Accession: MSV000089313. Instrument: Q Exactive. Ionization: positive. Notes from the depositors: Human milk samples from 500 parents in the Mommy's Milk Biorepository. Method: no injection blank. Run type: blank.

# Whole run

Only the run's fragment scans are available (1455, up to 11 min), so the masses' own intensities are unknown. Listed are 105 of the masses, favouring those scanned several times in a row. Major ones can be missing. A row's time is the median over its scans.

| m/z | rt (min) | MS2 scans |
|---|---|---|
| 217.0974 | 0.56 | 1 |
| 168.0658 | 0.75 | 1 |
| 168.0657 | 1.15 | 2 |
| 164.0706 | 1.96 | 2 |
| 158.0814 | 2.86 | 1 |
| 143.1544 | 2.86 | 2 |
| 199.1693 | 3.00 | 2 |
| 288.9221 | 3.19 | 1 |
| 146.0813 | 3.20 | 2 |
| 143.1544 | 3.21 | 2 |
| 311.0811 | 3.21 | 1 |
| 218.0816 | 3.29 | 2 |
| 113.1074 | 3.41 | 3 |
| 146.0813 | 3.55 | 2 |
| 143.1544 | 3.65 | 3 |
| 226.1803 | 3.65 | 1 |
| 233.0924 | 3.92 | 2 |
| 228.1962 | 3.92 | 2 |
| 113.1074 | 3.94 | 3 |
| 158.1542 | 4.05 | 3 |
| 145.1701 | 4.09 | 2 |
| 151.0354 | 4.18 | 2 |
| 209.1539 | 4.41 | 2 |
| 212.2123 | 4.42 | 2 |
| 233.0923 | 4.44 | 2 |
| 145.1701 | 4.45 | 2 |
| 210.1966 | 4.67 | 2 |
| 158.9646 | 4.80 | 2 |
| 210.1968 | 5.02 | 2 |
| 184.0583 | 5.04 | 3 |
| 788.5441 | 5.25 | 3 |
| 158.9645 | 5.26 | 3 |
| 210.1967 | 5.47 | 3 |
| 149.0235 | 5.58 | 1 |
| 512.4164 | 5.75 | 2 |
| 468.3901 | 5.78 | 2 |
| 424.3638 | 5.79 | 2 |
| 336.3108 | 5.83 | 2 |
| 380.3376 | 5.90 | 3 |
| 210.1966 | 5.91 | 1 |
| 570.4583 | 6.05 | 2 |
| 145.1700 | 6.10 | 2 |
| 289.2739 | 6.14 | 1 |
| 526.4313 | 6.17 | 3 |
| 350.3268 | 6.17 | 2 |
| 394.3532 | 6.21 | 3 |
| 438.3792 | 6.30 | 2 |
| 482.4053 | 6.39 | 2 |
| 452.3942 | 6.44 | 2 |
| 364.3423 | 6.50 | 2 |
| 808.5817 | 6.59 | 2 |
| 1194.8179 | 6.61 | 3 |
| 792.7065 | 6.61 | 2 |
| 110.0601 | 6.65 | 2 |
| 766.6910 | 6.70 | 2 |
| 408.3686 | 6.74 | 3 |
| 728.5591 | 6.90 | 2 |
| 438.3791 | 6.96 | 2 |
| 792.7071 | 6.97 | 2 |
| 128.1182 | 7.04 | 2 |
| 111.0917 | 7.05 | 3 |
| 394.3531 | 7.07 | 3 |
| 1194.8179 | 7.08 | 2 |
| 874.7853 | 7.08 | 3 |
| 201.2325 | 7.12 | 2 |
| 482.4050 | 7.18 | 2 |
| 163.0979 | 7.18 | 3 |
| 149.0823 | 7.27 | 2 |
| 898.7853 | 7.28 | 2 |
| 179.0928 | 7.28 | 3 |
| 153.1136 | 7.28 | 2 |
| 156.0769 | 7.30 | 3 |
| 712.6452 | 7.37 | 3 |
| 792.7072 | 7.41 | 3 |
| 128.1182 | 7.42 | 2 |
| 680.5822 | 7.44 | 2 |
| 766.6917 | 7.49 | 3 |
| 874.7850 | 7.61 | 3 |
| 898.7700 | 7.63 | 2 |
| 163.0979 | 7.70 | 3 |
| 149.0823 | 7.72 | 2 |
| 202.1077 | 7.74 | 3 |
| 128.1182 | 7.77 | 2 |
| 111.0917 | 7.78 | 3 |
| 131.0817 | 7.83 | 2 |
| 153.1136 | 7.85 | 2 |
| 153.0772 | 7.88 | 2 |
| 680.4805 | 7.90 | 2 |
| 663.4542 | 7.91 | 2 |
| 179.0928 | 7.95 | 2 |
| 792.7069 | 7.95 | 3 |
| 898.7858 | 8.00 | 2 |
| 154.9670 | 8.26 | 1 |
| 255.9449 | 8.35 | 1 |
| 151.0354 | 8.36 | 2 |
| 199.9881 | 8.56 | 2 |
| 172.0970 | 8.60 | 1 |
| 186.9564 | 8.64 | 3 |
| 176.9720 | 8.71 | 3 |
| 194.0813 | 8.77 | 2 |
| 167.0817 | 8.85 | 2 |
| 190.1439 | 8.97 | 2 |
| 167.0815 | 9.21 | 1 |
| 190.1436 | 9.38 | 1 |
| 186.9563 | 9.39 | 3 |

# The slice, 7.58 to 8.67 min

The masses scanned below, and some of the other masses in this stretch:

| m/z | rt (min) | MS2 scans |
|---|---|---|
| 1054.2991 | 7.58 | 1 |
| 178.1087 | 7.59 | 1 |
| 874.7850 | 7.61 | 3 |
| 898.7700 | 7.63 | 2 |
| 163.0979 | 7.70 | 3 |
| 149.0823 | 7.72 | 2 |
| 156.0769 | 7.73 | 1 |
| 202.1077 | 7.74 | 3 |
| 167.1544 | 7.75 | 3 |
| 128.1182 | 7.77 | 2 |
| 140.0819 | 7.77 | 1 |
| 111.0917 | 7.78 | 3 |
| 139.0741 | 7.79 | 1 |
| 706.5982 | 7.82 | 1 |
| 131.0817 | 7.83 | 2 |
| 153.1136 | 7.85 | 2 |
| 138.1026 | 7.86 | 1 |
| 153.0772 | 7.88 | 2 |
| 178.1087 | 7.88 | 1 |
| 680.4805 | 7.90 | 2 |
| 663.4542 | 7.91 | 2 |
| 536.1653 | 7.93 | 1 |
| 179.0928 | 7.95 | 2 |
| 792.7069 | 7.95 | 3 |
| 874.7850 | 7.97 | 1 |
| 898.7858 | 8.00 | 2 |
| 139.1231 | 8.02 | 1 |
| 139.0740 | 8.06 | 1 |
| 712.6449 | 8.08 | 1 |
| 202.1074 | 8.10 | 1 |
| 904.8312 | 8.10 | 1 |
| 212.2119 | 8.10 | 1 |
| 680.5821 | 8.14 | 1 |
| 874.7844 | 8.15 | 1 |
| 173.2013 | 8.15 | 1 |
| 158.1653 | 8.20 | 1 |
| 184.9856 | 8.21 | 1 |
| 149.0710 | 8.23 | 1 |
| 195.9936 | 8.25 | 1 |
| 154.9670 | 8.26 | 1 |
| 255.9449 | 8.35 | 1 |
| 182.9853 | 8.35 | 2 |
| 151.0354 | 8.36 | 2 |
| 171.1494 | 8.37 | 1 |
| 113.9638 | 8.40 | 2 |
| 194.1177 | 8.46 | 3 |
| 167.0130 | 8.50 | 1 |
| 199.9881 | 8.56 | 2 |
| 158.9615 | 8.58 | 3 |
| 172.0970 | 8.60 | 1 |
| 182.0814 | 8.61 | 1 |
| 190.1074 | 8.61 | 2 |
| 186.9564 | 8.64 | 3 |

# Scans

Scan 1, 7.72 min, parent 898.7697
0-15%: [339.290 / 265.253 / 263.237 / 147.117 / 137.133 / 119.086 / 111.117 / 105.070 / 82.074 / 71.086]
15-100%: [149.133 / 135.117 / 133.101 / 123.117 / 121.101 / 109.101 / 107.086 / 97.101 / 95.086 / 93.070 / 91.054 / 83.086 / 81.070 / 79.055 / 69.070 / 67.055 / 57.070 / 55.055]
Low-mass fragments fit 149.133 C11H17+, 147.117 C11H15+, 137.133 C10H17+, 135.117 C10H15+, 133.101 C10H13+, 123.117 C9H15+, 121.101 C9H13+, 119.086 C9H11+, 111.117 C8H15+, 109.101 C8H13+, 107.086 C8H11+, 105.070 C8H9+, 97.101 C7H13+, 95.086 C7H11+, 93.070 C7H9+, 91.054 C7H7+, 83.086 C6H11+, 81.070 C6H9+, 79.055 C6H7+, 71.086 C5H11+, 69.070 C5H9+, 67.055 C5H7+, 57.070 C4H9+, 55.055 C4H7+.

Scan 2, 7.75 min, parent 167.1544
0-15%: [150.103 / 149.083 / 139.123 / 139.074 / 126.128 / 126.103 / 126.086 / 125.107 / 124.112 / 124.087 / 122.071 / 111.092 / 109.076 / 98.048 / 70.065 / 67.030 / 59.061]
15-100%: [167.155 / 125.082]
Tentative composition C10H19N2+. Another ion of the same compound would help confirm this.

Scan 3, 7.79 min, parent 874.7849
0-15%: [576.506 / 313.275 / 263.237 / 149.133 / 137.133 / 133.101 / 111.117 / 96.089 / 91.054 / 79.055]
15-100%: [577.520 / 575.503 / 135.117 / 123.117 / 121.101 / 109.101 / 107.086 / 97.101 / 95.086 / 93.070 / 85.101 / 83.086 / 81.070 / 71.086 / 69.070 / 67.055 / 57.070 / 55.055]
Tentative composition C55H104NO6+.
Peaks:
- 55.055 = C4H7+
- 57.070 = C4H9+
- 67.055 = C5H7+
- 69.070 = C5H9+
- 71.086 = C5H11+
- 79.055 = C6H7+
- 81.070 = C6H9+
- 83.086 = C6H11+
- 85.101 = C6H13+
- 91.054 = C7H7+
- 93.070 = C7H9+
- 95.086 = C7H11+
- 97.101 = C7H13+
- 107.086 = C8H11+
- 109.101 = C8H13+
- 111.117 = C8H15+
- 121.101 = C9H13+
- 123.117 = C9H15+
- 133.101 = C10H13+
- 135.117 = C10H15+
- 137.133 = C10H17+
- 149.133 = C11H17+
- 263.237 = C18H31O+
- 313.275 = C19H37O3+
- 575.503 = C37H67O4+
- 577.520 = C37H69O4+

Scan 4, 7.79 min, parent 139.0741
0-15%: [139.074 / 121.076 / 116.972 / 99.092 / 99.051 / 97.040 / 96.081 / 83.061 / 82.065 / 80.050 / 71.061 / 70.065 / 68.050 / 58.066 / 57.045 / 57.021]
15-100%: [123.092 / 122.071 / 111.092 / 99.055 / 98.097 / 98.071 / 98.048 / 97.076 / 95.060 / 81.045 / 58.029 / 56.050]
Low-mass fragments fit 122.071 C6H8N3+, 99.055 C4H7N2O+, 98.071 C4H8N3+, 97.076 C5H9N2+, 95.060 C5H7N2+, 82.065 C5H8N+, 81.045 C4H5N2+, 71.061 C3H7N2+, 70.065 C4H8N+, 58.066 C3H8N+.

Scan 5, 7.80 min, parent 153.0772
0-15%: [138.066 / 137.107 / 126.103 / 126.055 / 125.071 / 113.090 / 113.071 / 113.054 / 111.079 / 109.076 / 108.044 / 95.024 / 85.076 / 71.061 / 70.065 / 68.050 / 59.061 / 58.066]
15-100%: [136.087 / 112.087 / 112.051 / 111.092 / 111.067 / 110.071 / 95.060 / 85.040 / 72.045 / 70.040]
Tentative composition C6H9N4O+. (p = 0.85).
Peaks:
- 58.066 = C3H8N+
- 59.061 = C2H7N2+
- 68.050 = C4H6N+
- 70.065 = C4H8N+
- 71.061 = C3H7N2+
- 72.045 = C3H6NO+
- 85.040 = C3H5N2O+
- 85.076 = C4H9N2+
- 95.024 = C4H3N2O+
- 95.060 = C5H7N2+
- 110.071 = C5H8N3+
- 111.067 = C4H7N4+
- 112.051 = C4H6N3O+
- 113.071 = C5H9N2O+

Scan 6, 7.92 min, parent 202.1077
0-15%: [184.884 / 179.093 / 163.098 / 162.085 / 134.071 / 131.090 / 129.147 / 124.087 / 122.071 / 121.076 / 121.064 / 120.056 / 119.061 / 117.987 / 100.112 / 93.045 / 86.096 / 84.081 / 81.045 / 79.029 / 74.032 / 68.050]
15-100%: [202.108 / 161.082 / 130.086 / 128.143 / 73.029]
Composition C9H16NO4+; not identified further. This scan alone may not settle the call. (p = 0.98).
Peaks:
- 73.029 = C3H5O2+
- 86.096 = C5H12N+
- 130.086 = C6H12NO2+
- 202.108 = C9H16NO4+ precursor

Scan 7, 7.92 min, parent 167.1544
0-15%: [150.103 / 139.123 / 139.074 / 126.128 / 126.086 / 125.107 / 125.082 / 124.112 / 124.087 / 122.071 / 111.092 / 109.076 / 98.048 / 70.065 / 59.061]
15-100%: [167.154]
Tentative composition C10H19N2+. Another ion of the same compound would help confirm this.

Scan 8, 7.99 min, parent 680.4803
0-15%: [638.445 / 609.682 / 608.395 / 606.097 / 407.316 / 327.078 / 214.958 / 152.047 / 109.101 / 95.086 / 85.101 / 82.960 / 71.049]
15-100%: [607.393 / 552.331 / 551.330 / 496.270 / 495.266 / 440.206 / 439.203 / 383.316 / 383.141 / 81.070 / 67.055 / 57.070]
Likely formula C42H63O4P ([M+NH4]+, ion C42H67NO4P+). (p = 0.94). Class: Organic phosphoric acids and derivatives.
Peaks:
- 57.070 = C4H9+
- 67.055 = C5H7+
- 71.049 = C4H7O+
- 81.070 = C6H9+
- 85.101 = C6H13+
- 95.086 = C7H11+
- 109.101 = C8H13+
- 152.047 = C4H11NO3P+
- 327.078 = C18H16O4P+
- 383.141 = C22H24O4P+
- 439.203 = C26H32O4P+
- 495.266 = C30H40O4P+
- 551.330 = C34H48O4P+
- 607.393 = C38H56O4P+

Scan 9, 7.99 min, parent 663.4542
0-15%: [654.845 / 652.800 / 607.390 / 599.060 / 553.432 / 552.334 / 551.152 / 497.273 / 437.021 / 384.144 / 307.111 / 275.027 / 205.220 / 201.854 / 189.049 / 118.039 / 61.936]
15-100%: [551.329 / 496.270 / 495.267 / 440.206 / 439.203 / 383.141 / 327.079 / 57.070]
Appears at about the same time as scan 8, and together they fit one molecule, C42H63O4P, as [M+NH4]+ there and [M+H]+ here. [M+H]+ of C42H63O4P, probably Tris(2,4-di-tert-butylphenyl)phosphate, CC(C)(C)c1ccc(OP(=O)(Oc2ccc(C(C)(C)C)cc2C(C)(C)C)Oc2ccc(C(C)(C)C)cc2C(C)(C)C)c(C(C)(C)C)c1. (p = 0.80). Class: Organic phosphoric acids and derivatives.
Peaks:
- 57.070 = C4H9+
- 307.111 = C16H20O4P+
- 327.079 = C18H16O4P+
- 383.141 = C22H24O4P+
- 439.203 = C26H32O4P+
- 495.267 = C30H40O4P+
- 551.329 = C34H48O4P+
- 607.390 = C38H56O4P+
Structure candidates for C42H63O4P [M+H]+, most likely first:
- Tris(2,4-di-tert-butylphenyl)phosphate, CC(C)(C)c1ccc(OP(=O)(Oc2ccc(C(C)(C)C)cc2C(C)(C)C)Oc2ccc(C(C)(C)C)cc2C(C)(C)C)c(C(C)(C)C)c1, p=80%
- none of these, p=20%

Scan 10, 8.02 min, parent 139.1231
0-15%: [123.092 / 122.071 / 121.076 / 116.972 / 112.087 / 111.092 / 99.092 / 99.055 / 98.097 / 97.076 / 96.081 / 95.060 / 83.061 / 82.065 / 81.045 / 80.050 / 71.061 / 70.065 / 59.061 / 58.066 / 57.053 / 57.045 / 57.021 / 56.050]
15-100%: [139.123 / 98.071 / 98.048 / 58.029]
Tentative composition C8H15N2+. This scan alone may not settle the call.

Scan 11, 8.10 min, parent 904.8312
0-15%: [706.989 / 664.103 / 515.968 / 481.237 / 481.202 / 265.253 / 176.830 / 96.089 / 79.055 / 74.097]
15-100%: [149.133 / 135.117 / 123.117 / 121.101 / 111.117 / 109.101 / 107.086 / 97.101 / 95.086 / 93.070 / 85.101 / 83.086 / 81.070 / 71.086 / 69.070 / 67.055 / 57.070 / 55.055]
Tentative composition C57H110NO6+.
Peaks:
- 55.055 = C4H7+
- 57.070 = C4H9+
- 67.055 = C5H7+
- 69.070 = C5H9+
- 71.086 = C5H11+
- 79.055 = C6H7+
- 81.070 = C6H9+
- 83.086 = C6H11+
- 85.101 = C6H13+
- 93.070 = C7H9+
- 95.086 = C7H11+
- 97.101 = C7H13+
- 107.086 = C8H11+
- 109.101 = C8H13+
- 111.117 = C8H15+
- 121.101 = C9H13+
- 123.117 = C9H15+
- 135.117 = C10H15+
- 149.133 = C11H17+
- 265.253 = C18H33O+

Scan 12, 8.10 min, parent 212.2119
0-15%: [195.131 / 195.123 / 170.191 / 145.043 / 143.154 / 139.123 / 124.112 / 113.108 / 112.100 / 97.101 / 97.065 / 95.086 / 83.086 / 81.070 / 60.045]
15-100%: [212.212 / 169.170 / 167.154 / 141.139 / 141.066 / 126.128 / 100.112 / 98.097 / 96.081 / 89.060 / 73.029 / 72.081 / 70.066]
Tentative composition C12H26N3+. (p = 0.58).
Peaks:
- 70.066 = C4H8N+
- 72.081 = C4H10N+
- 81.070 = C6H9+
- 83.086 = C6H11+
- 95.086 = C7H11+
- 96.081 = C6H10N+
- 97.101 = C7H13+
- 98.097 = C6H12N+
- 100.112 = C6H14N+
- 113.108 = C6H13N2+
- 124.112 = C8H14N+
- 126.128 = C8H16N+
- 139.123 = C8H15N2+
- 141.139 = C8H17N2+
- 143.154 = C8H19N2+
- 167.154 = C10H19N2+
- 169.170 = C10H21N2+
- 170.191 = C11H24N+
- 212.212 = C12H26N3+ precursor

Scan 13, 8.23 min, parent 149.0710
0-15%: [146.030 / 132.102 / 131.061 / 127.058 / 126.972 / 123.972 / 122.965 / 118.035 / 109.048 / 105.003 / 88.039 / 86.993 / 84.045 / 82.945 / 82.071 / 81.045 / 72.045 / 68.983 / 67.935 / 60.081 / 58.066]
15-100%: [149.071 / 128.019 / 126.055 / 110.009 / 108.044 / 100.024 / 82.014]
Tentative composition C8H9N2O+. Some main peaks are unassigned, so the spectrum may be mixed.

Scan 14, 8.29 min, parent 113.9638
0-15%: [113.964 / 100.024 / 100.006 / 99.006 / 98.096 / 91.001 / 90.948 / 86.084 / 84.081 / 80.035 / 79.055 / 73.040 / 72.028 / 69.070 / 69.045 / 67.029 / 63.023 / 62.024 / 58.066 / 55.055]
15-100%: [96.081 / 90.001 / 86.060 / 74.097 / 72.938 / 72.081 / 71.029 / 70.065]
No confident match or formula.

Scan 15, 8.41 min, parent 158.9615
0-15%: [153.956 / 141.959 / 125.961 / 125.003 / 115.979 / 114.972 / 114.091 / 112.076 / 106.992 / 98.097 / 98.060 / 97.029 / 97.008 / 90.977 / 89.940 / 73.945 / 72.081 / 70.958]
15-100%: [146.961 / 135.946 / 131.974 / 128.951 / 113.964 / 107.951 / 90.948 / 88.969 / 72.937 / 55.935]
Reads as salt cluster ion. (p = 0.80)

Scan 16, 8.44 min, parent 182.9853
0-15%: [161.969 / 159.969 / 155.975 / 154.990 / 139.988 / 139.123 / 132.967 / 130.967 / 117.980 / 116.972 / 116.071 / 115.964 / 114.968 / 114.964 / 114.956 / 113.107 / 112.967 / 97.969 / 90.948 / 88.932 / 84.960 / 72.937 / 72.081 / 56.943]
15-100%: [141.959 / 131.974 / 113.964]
Reads as inorganic or metal-containing ion. (p = 0.80)

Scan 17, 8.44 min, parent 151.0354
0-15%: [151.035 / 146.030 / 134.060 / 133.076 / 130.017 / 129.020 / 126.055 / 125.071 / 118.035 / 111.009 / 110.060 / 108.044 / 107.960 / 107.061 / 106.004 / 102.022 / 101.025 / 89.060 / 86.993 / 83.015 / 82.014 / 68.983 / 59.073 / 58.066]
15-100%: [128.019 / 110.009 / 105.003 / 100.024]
Likely magnesium adduct ion: MgC5H7N2O2+. This scan alone may not settle the call. (p = 0.77)

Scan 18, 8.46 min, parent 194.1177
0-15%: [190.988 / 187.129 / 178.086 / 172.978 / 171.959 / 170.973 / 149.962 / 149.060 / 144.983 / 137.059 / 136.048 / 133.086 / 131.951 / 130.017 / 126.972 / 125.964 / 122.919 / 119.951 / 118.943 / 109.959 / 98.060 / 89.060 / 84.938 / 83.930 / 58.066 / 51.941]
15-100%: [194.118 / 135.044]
Tentative composition C11H16NO2+. (p = 0.66).
Peaks:
- 58.066 = C3H8N+
- 98.060 = C5H8NO+
- 135.044 = C8H7O2+
- 137.059 = C8H9O2+
- 149.060 = C9H9O2+
- 178.086 = C10H12NO2+
- 194.118 = C11H16NO2+ precursor
Structure candidates for C11H16NO2 [M]+, most likely first:
- (3-carboxyphenyl)methyl-trimethylazanium, C[N+](C)(C)Cc1cccc(C(=O)O)c1, p=28%
- (4-carboxyphenyl)methyl-trimethylazanium, C[N+](C)(C)Cc1ccc(C(=O)O)cc1, p=5%
- none of these, p=67%

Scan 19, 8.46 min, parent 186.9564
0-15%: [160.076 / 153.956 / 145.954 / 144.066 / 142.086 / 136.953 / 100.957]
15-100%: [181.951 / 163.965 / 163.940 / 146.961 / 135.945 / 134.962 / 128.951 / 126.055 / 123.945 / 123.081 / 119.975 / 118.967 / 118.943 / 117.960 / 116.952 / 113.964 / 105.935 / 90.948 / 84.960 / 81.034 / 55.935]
Reads as inorganic or metal-containing ion. (p = 0.80)

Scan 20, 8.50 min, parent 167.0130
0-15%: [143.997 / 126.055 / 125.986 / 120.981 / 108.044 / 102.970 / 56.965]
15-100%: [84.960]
Reads as inorganic or metal-containing ion. (p = 0.80)

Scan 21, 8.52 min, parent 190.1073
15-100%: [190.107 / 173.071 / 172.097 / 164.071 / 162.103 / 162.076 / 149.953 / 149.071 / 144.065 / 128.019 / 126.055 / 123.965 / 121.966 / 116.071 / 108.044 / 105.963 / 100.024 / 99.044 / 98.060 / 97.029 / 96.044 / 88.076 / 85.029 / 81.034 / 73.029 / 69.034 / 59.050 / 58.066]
Precursor loses H2O to 172.097, C2H4 to 162.076, C2H6O to 144.065, C3H9NO2 to 99.044. Low-mass fragments fit 162.103 C9H12N3+, 144.065 C6H10NO3+, 116.071 C5H10NO2+, 99.044 C5H7O2+, 98.060 C5H8NO+, 88.076 C4H10NO+, 85.029 C4H5O2+, 73.029 C3H5O2+, 69.034 C4H5O+, 59.050 C3H7O+, 58.066 C3H8N+.

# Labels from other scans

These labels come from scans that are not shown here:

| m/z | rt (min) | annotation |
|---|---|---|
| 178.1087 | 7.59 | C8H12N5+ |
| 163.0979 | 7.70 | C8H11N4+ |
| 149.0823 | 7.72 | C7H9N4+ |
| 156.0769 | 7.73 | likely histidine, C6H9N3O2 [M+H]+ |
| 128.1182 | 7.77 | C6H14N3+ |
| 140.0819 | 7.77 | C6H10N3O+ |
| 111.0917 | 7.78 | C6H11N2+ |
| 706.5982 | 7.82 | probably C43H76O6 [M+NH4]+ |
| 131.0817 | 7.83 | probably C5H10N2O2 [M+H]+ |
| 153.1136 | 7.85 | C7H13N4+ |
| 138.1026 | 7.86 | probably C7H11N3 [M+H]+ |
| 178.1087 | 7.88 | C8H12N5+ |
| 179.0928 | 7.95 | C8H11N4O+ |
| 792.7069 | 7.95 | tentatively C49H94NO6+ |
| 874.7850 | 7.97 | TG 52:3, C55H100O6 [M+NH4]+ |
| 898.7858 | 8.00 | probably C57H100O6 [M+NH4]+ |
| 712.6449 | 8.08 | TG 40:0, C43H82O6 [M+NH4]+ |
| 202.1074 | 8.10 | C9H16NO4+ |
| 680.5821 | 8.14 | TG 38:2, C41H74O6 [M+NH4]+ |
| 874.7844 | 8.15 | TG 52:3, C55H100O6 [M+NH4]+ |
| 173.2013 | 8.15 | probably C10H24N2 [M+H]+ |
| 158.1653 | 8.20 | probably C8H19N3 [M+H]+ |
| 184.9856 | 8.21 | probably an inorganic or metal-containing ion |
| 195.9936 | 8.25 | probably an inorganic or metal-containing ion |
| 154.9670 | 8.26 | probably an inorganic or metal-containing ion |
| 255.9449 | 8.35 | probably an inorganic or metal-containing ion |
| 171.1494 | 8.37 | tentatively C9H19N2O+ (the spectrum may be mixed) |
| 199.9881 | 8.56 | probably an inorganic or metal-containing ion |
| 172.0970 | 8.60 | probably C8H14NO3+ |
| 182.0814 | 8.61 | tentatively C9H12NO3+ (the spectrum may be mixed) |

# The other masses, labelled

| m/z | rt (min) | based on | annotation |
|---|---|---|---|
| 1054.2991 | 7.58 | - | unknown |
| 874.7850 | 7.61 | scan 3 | tentatively C55H104NO6+ |
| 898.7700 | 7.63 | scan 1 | unknown |
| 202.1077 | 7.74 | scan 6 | probably C9H16NO4+ |
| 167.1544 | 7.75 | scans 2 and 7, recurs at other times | tentatively C10H19N2+ (perhaps background, or a peak's tail) |
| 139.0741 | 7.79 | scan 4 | unknown |
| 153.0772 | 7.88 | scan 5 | tentatively C6H9N4O+ |
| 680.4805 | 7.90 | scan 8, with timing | probably [M+NH4]+ of the molecule that gives 663.4542 (likely Tris(2,4-di-tert-butylphenyl)phosphate), usually a lab contaminant |
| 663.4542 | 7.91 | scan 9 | likely Tris(2,4-di-tert-butylphenyl)phosphate, C42H63O4P [M+H]+, usually a lab contaminant |
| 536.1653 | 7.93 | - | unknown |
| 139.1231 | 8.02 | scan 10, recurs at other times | tentatively C8H15N2+ (perhaps background, or a peak's tail) |
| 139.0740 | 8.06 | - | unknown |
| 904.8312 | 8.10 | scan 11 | tentatively C57H110NO6+ |
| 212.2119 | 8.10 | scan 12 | tentatively C12H26N3+ |
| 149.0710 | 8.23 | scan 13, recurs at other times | tentatively C8H9N2O+ (the spectrum may be mixed) (perhaps background, or a peak's tail) |
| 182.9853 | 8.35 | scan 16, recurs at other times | probably an inorganic or metal-containing ion (perhaps background, or a peak's tail) |
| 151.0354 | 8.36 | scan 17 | probably a magnesium adduct ion |
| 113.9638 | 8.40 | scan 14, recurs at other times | unknown (perhaps background, or a peak's tail) |
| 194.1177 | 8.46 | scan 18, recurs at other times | tentatively C11H16NO2+ (perhaps background, or a peak's tail) |
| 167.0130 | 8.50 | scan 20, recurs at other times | probably an inorganic or metal-containing ion (perhaps background, or a peak's tail) |
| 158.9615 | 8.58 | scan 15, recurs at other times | probably a salt cluster ion (perhaps background, or a peak's tail) |
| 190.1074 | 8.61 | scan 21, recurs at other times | unknown (perhaps background, or a peak's tail) |
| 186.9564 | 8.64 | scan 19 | probably an inorganic or metal-containing ion |

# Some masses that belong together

- At 7.91 min, 2 masses probably come from one molecule, likely Tris(2,4-di-tert-butylphenyl)phosphate (C42H63O4P), usually a lab contaminant: 663.4542 [M+H]+ and 680.4805 [M+NH4]+.